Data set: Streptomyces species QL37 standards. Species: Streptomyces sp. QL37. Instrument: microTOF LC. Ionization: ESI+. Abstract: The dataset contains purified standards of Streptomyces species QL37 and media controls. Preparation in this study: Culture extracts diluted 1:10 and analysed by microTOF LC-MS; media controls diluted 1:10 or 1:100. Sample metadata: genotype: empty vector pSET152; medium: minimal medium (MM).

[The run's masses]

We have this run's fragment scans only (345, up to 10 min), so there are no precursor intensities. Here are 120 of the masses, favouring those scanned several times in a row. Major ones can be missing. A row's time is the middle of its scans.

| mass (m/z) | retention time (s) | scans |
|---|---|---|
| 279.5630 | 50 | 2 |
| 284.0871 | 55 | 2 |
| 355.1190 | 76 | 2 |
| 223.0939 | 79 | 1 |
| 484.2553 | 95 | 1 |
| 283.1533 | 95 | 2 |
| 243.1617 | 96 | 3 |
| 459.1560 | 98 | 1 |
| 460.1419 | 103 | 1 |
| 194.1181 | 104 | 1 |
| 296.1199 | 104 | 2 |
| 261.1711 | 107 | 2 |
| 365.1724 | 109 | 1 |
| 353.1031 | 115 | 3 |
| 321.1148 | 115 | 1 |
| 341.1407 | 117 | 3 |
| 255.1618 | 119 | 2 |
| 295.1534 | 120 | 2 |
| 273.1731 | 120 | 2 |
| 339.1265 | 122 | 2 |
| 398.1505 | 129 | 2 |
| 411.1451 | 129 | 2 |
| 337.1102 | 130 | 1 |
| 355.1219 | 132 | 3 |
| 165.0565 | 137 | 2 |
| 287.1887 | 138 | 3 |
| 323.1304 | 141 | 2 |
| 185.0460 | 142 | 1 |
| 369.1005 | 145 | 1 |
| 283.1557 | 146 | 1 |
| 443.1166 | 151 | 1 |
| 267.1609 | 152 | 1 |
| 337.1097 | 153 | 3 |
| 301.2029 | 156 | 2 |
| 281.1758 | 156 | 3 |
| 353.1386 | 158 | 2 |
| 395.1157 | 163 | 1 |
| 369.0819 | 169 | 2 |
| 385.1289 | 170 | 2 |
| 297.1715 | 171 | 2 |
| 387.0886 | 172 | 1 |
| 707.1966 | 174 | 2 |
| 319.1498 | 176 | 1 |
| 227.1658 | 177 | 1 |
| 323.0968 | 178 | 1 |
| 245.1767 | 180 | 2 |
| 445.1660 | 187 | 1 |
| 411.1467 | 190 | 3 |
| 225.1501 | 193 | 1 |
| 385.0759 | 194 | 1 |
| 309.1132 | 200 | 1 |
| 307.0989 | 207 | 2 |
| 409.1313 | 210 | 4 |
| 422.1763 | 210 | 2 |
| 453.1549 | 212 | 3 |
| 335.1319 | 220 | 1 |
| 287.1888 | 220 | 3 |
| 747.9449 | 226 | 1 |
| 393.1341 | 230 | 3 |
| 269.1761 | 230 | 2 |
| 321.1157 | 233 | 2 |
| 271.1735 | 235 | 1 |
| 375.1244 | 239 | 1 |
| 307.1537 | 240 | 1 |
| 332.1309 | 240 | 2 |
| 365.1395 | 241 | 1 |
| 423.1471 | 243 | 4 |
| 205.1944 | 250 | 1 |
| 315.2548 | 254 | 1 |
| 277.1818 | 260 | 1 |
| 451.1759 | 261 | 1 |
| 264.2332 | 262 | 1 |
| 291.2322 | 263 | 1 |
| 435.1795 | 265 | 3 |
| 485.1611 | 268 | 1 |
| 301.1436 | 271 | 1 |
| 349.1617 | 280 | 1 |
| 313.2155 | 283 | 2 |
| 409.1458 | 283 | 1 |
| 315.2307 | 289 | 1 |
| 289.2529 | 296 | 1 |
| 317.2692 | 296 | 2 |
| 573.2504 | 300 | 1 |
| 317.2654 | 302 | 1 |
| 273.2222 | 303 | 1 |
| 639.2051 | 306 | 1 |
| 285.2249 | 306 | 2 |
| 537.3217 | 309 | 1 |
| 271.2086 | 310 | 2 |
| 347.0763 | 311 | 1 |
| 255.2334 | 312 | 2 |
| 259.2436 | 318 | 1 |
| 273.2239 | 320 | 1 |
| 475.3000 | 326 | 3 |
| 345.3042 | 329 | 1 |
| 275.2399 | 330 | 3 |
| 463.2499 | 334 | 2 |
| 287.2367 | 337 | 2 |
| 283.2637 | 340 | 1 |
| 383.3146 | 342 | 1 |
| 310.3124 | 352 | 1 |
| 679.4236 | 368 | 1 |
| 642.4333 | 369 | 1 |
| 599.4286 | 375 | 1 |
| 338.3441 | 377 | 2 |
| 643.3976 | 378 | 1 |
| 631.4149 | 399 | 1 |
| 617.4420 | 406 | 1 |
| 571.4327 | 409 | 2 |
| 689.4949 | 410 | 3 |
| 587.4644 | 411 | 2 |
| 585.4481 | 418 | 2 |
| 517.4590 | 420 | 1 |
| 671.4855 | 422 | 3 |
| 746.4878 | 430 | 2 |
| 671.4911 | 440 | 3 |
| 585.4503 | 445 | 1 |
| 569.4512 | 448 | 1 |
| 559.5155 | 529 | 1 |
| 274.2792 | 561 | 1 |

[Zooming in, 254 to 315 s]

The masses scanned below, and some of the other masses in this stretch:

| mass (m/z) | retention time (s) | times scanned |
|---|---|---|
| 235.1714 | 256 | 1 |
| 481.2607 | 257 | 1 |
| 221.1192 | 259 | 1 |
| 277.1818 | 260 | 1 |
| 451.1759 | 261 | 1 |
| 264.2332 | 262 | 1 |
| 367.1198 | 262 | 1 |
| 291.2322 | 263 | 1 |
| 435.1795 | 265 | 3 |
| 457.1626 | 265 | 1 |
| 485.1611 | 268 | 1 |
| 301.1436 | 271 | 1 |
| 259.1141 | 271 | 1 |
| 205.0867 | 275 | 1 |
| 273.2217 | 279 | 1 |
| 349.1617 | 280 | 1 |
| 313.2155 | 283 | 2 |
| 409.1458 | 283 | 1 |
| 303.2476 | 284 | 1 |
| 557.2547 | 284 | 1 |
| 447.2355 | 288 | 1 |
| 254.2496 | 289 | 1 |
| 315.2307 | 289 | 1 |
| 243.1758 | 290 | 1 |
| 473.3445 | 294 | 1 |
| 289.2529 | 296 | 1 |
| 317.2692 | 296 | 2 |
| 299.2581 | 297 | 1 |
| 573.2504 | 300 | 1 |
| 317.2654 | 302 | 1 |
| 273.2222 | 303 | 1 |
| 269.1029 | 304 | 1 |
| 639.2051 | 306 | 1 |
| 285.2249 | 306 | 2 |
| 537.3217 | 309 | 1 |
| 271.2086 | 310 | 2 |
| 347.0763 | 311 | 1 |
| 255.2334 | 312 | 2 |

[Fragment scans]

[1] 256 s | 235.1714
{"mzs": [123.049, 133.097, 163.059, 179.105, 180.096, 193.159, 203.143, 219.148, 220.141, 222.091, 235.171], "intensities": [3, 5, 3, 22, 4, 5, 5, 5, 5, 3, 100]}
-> Mass differences fit CH4O to 203.143, C2H2O to 193.159. Tentative formulas, best first: C15H23O2+ 0.13.

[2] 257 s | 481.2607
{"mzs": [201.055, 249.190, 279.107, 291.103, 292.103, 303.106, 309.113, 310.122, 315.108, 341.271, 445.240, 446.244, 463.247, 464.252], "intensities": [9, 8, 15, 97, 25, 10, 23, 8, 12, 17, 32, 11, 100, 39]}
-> Mass differences fit H2O to 463.247, 2 H2O to 445.240.

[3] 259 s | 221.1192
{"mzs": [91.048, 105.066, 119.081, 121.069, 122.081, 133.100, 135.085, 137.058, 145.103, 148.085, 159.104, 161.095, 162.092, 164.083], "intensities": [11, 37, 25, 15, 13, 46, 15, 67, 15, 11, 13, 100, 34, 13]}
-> Ion C13H17O3+, likely [M+H]+ of C13H16O3; structure open. Some main peaks are unassigned, so the spectrum may be mixed.

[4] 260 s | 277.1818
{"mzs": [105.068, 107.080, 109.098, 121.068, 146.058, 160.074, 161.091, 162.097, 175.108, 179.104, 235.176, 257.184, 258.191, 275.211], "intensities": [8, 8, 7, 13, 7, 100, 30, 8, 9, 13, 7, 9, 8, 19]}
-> Low-mass fragments fit 107.080 C3H11N2O2+.

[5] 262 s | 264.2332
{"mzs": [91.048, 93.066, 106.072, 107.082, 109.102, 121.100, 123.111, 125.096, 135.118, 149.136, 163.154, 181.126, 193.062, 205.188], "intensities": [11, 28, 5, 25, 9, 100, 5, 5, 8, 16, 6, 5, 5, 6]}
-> Low-mass fragments fit 135.118 C10H15+. Tentative formulas, best first: C17H30NO+ 0.37.

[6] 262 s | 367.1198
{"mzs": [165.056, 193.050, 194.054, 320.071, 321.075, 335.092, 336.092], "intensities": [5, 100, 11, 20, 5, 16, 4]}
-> Mass differences fit CH4O to 335.092.

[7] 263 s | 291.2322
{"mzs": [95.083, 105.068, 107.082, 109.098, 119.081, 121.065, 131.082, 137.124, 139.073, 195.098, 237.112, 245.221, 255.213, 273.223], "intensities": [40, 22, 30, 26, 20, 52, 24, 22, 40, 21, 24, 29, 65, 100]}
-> Composition C19H31O2+; not identified further. Some main peaks are unassigned, so the spectrum may be mixed.

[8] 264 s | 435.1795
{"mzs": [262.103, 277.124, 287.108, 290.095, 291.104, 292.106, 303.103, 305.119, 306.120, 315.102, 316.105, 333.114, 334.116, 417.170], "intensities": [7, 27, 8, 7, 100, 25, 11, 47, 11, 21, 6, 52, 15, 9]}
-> Tentative formulas, best first: C18H31N2O8S+ 0.17.

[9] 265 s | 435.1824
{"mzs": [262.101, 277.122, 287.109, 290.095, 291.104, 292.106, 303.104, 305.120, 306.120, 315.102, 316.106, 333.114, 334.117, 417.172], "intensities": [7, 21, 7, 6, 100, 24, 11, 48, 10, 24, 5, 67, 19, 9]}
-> Tentative formulas, best first: C18H31N2O8S+ 0.34.

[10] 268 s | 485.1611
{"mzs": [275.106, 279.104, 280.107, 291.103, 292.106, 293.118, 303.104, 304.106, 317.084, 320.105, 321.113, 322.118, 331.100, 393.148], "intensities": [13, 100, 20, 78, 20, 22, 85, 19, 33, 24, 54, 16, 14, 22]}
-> Tentative formulas, best first: C29H25O7+ 0.22; C22H30O10P+ 0.19.

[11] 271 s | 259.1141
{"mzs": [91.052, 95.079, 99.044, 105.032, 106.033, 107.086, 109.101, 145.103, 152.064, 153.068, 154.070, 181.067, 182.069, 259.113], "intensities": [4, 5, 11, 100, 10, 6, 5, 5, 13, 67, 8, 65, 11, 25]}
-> Ion C19H15O+, likely [M+H]+ of C19H14O; structure open. Likely class: Benzene and substituted derivatives.
Peak assignments: 105.032 = C7H5O+ | 153.068 = C12H9+ | 259.113 = C19H15O+ (precursor)
Possible structures for C19H14O [M+H]+ (probability): O=C(c1ccccc1)c1ccc(-c2ccccc2)cc1, p=0.42 | O=C(c1ccccc1)c1ccc2c3c(cccc13)CC2, p=0.03 | none of these, p=0.55

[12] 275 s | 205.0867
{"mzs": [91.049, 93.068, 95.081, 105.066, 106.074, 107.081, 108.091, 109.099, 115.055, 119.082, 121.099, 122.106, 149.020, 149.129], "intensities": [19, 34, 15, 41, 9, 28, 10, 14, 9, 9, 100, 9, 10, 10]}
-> Tentative composition C12H13O3+. The call may need more than this one scan. Some main peaks are unassigned, so the spectrum may be mixed.

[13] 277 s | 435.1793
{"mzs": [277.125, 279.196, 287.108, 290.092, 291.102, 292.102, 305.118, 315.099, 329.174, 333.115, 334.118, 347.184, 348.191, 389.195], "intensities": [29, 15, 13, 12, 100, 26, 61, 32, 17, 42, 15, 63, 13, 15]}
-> Tentative formulas, best first: C18H31N2O8S+ 0.14.

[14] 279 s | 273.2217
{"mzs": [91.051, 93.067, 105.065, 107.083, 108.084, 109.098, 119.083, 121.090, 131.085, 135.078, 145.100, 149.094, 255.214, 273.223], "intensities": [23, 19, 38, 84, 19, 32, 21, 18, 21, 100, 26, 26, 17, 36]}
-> Tentative composition C19H29O+. Some main peaks are unassigned, so the spectrum may be mixed.

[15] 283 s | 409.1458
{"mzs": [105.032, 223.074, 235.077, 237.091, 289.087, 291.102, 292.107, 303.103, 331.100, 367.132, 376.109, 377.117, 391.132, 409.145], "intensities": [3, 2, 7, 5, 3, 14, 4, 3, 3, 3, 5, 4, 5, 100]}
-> Mass differences fit H2O to 391.132, CH4O to 377.117, C2H2O to 367.132. Tentative formulas, best first: C27H21O4+ 0.67; C19H25N2O6S+ 0.23. Assuming C27H21O4+: assigned ions: 391.132 C27H19O3+, 377.117 C26H17O3+, 367.132 C25H19O3+, 303.103 C20H15O3+, 291.102 C19H15O3+, 289.087 C19H13O3+, 237.091 C16H13O2+, 235.077 C16H11O2+, 223.074 C15H11O2+, 105.032 C7H5O+.

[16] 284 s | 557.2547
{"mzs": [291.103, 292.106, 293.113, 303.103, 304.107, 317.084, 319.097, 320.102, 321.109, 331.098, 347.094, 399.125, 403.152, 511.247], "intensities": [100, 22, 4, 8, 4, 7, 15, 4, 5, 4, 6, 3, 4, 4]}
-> Tentative formulas, best first: C26H41N2O9S+ 0.15; C27H42O10P+ 0.12.

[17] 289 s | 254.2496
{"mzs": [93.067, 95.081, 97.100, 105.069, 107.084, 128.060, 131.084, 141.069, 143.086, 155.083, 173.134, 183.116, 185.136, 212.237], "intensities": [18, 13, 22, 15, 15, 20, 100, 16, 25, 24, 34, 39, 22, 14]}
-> Tentative composition C16H32NO+. Some main peaks are unassigned, so the spectrum may be mixed.

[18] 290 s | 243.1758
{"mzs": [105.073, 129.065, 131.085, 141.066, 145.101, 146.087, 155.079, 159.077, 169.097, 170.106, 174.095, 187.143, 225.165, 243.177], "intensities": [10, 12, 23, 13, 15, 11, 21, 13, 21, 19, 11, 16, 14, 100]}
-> Composition C17H23O+; not identified further. Some main peaks are unassigned, so the spectrum may be mixed.

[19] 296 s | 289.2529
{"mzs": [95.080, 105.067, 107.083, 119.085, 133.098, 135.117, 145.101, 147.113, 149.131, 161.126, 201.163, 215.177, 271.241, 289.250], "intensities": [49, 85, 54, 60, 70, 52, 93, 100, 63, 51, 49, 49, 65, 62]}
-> Composition C20H33O+; not identified further. Some main peaks are unassigned, so the spectrum may be mixed.

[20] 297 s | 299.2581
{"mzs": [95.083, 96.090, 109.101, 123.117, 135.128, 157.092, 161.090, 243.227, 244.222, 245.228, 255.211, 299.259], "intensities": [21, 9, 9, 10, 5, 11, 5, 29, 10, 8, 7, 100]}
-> Tentative composition C18H35O3+. A better scan would help confirm this.

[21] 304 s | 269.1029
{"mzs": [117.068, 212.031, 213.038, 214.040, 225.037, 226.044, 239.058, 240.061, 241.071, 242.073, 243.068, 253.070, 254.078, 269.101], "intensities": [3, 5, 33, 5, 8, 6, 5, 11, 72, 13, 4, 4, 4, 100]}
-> Mass differences fit C2H4 to 241.071, C4H8 to 213.038. Tentative formulas, best first: C13H17O6+ 0.74. Top candidate: [M+H]+ of C13H16O6. Assuming C13H17O6+: assigned ions: 253.070 C12H13O6+, 241.071 C11H13O6+, 225.037 C10H9O6+, 213.038 C9H9O6+.

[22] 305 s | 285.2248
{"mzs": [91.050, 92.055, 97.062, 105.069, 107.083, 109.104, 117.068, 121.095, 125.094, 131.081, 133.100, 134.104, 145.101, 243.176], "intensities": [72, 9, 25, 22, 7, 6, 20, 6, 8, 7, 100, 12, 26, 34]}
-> Tentative composition C20H29O+.
Peak assignments: 105.069 = C8H9+ | 125.094 = C8H13O+ | 133.100 = C10H13+ | 145.101 = C11H13+ | 243.176 = C17H23O+ (loss of C3H6)
Possible structures for C20H28O [M+H]+ (probability): Lynestrenol, C#CC1(O)CCC2C3CCC4=CCCCC4C3CCC21C, p=0.26 | Cingestol, C#CC1(O)CCC2C3CC=C4CCCCC4C3CCC21C, p=0.06 | CC1=CCC2=C(CCC3C2CCC2(C)C3CCC23CO3)C1, p=0.03 | none of these, p=0.65

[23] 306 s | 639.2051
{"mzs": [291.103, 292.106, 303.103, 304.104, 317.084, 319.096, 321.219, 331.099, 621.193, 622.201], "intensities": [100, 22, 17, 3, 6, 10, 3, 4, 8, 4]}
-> Tentative formulas, best first: C28H35N2O15+ 0.38; C21H40N2O18P+ 0.19.

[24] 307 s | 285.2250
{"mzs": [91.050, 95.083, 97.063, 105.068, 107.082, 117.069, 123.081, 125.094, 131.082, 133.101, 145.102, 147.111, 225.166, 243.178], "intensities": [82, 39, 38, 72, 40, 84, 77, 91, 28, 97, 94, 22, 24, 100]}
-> Tentative composition C20H29O+. A better scan would help confirm this. Some main peaks are unassigned, so the spectrum may be mixed.

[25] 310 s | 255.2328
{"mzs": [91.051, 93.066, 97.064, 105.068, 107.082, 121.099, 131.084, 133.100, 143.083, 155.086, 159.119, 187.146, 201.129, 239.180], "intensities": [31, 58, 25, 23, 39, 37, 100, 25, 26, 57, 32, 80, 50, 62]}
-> Tentative composition C16H31O2+. Some main peaks are unassigned, so the spectrum may be mixed.

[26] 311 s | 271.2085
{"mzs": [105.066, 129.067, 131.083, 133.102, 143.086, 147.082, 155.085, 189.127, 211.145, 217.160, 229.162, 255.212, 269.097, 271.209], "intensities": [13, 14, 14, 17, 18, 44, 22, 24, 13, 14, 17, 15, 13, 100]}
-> Mass differences fit C3H6 to 229.162.

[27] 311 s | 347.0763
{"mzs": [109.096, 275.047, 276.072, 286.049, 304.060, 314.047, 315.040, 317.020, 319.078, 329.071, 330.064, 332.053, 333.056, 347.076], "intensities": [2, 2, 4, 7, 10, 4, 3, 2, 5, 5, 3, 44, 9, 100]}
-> Ion C17H15O8+, likely [M+H]+ of C17H14O8; structure open. Likely class: Flavonoids.
Peak assignments: 319.078 = C16H15O7+ (loss of CO) | 347.076 = C17H15O8+ (precursor)

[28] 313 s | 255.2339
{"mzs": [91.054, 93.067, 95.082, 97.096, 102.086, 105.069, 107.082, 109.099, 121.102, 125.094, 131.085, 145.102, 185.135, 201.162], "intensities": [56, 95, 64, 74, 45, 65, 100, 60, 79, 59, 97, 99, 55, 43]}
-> Tentative composition C16H31O2+. Some main peaks are unassigned, so the spectrum may be mixed.

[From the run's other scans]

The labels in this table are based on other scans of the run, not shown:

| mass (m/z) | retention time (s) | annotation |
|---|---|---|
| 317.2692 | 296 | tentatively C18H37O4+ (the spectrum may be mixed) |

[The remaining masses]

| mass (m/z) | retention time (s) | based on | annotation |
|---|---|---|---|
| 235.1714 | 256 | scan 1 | not assigned |
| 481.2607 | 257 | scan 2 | not assigned |
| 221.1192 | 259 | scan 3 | probably C13H16O3 [M+H]+ (the spectrum may be mixed) |
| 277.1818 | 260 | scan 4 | not assigned |
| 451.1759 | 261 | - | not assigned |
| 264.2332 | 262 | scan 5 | not assigned |
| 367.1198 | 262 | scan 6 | not assigned |
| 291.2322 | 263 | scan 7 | probably C19H31O2+ (the spectrum may be mixed) |
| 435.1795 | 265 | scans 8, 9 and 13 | not assigned |
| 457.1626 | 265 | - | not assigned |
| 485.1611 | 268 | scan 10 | not assigned |
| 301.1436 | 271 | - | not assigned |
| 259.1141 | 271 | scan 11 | probably C19H14O [M+H]+ |
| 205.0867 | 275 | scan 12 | tentatively C12H13O3+ (the spectrum may be mixed) |
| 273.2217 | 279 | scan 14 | tentatively C19H29O+ (the spectrum may be mixed) |
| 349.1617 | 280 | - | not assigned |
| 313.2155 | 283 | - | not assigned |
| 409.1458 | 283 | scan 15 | not assigned |
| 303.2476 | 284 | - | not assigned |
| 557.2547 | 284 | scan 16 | not assigned |
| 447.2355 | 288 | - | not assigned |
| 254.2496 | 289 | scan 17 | tentatively C16H32NO+ (the spectrum may be mixed) |
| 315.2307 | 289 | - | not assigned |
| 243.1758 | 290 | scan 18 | probably C17H23O+ (the spectrum may be mixed) |
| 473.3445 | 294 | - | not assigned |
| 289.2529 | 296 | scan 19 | probably C20H33O+ (the spectrum may be mixed) |
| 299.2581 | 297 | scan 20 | tentatively C18H35O3+ |
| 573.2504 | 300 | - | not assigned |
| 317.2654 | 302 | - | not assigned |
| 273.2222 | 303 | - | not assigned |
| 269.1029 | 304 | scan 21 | not assigned |
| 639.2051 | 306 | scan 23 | not assigned |
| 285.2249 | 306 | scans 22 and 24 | tentatively C20H29O+ |
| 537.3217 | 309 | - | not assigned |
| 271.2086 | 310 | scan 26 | not assigned |
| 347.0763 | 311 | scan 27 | probably C17H14O8 [M+H]+ |
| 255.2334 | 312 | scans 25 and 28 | tentatively C16H31O2+ (the spectrum may be mixed) |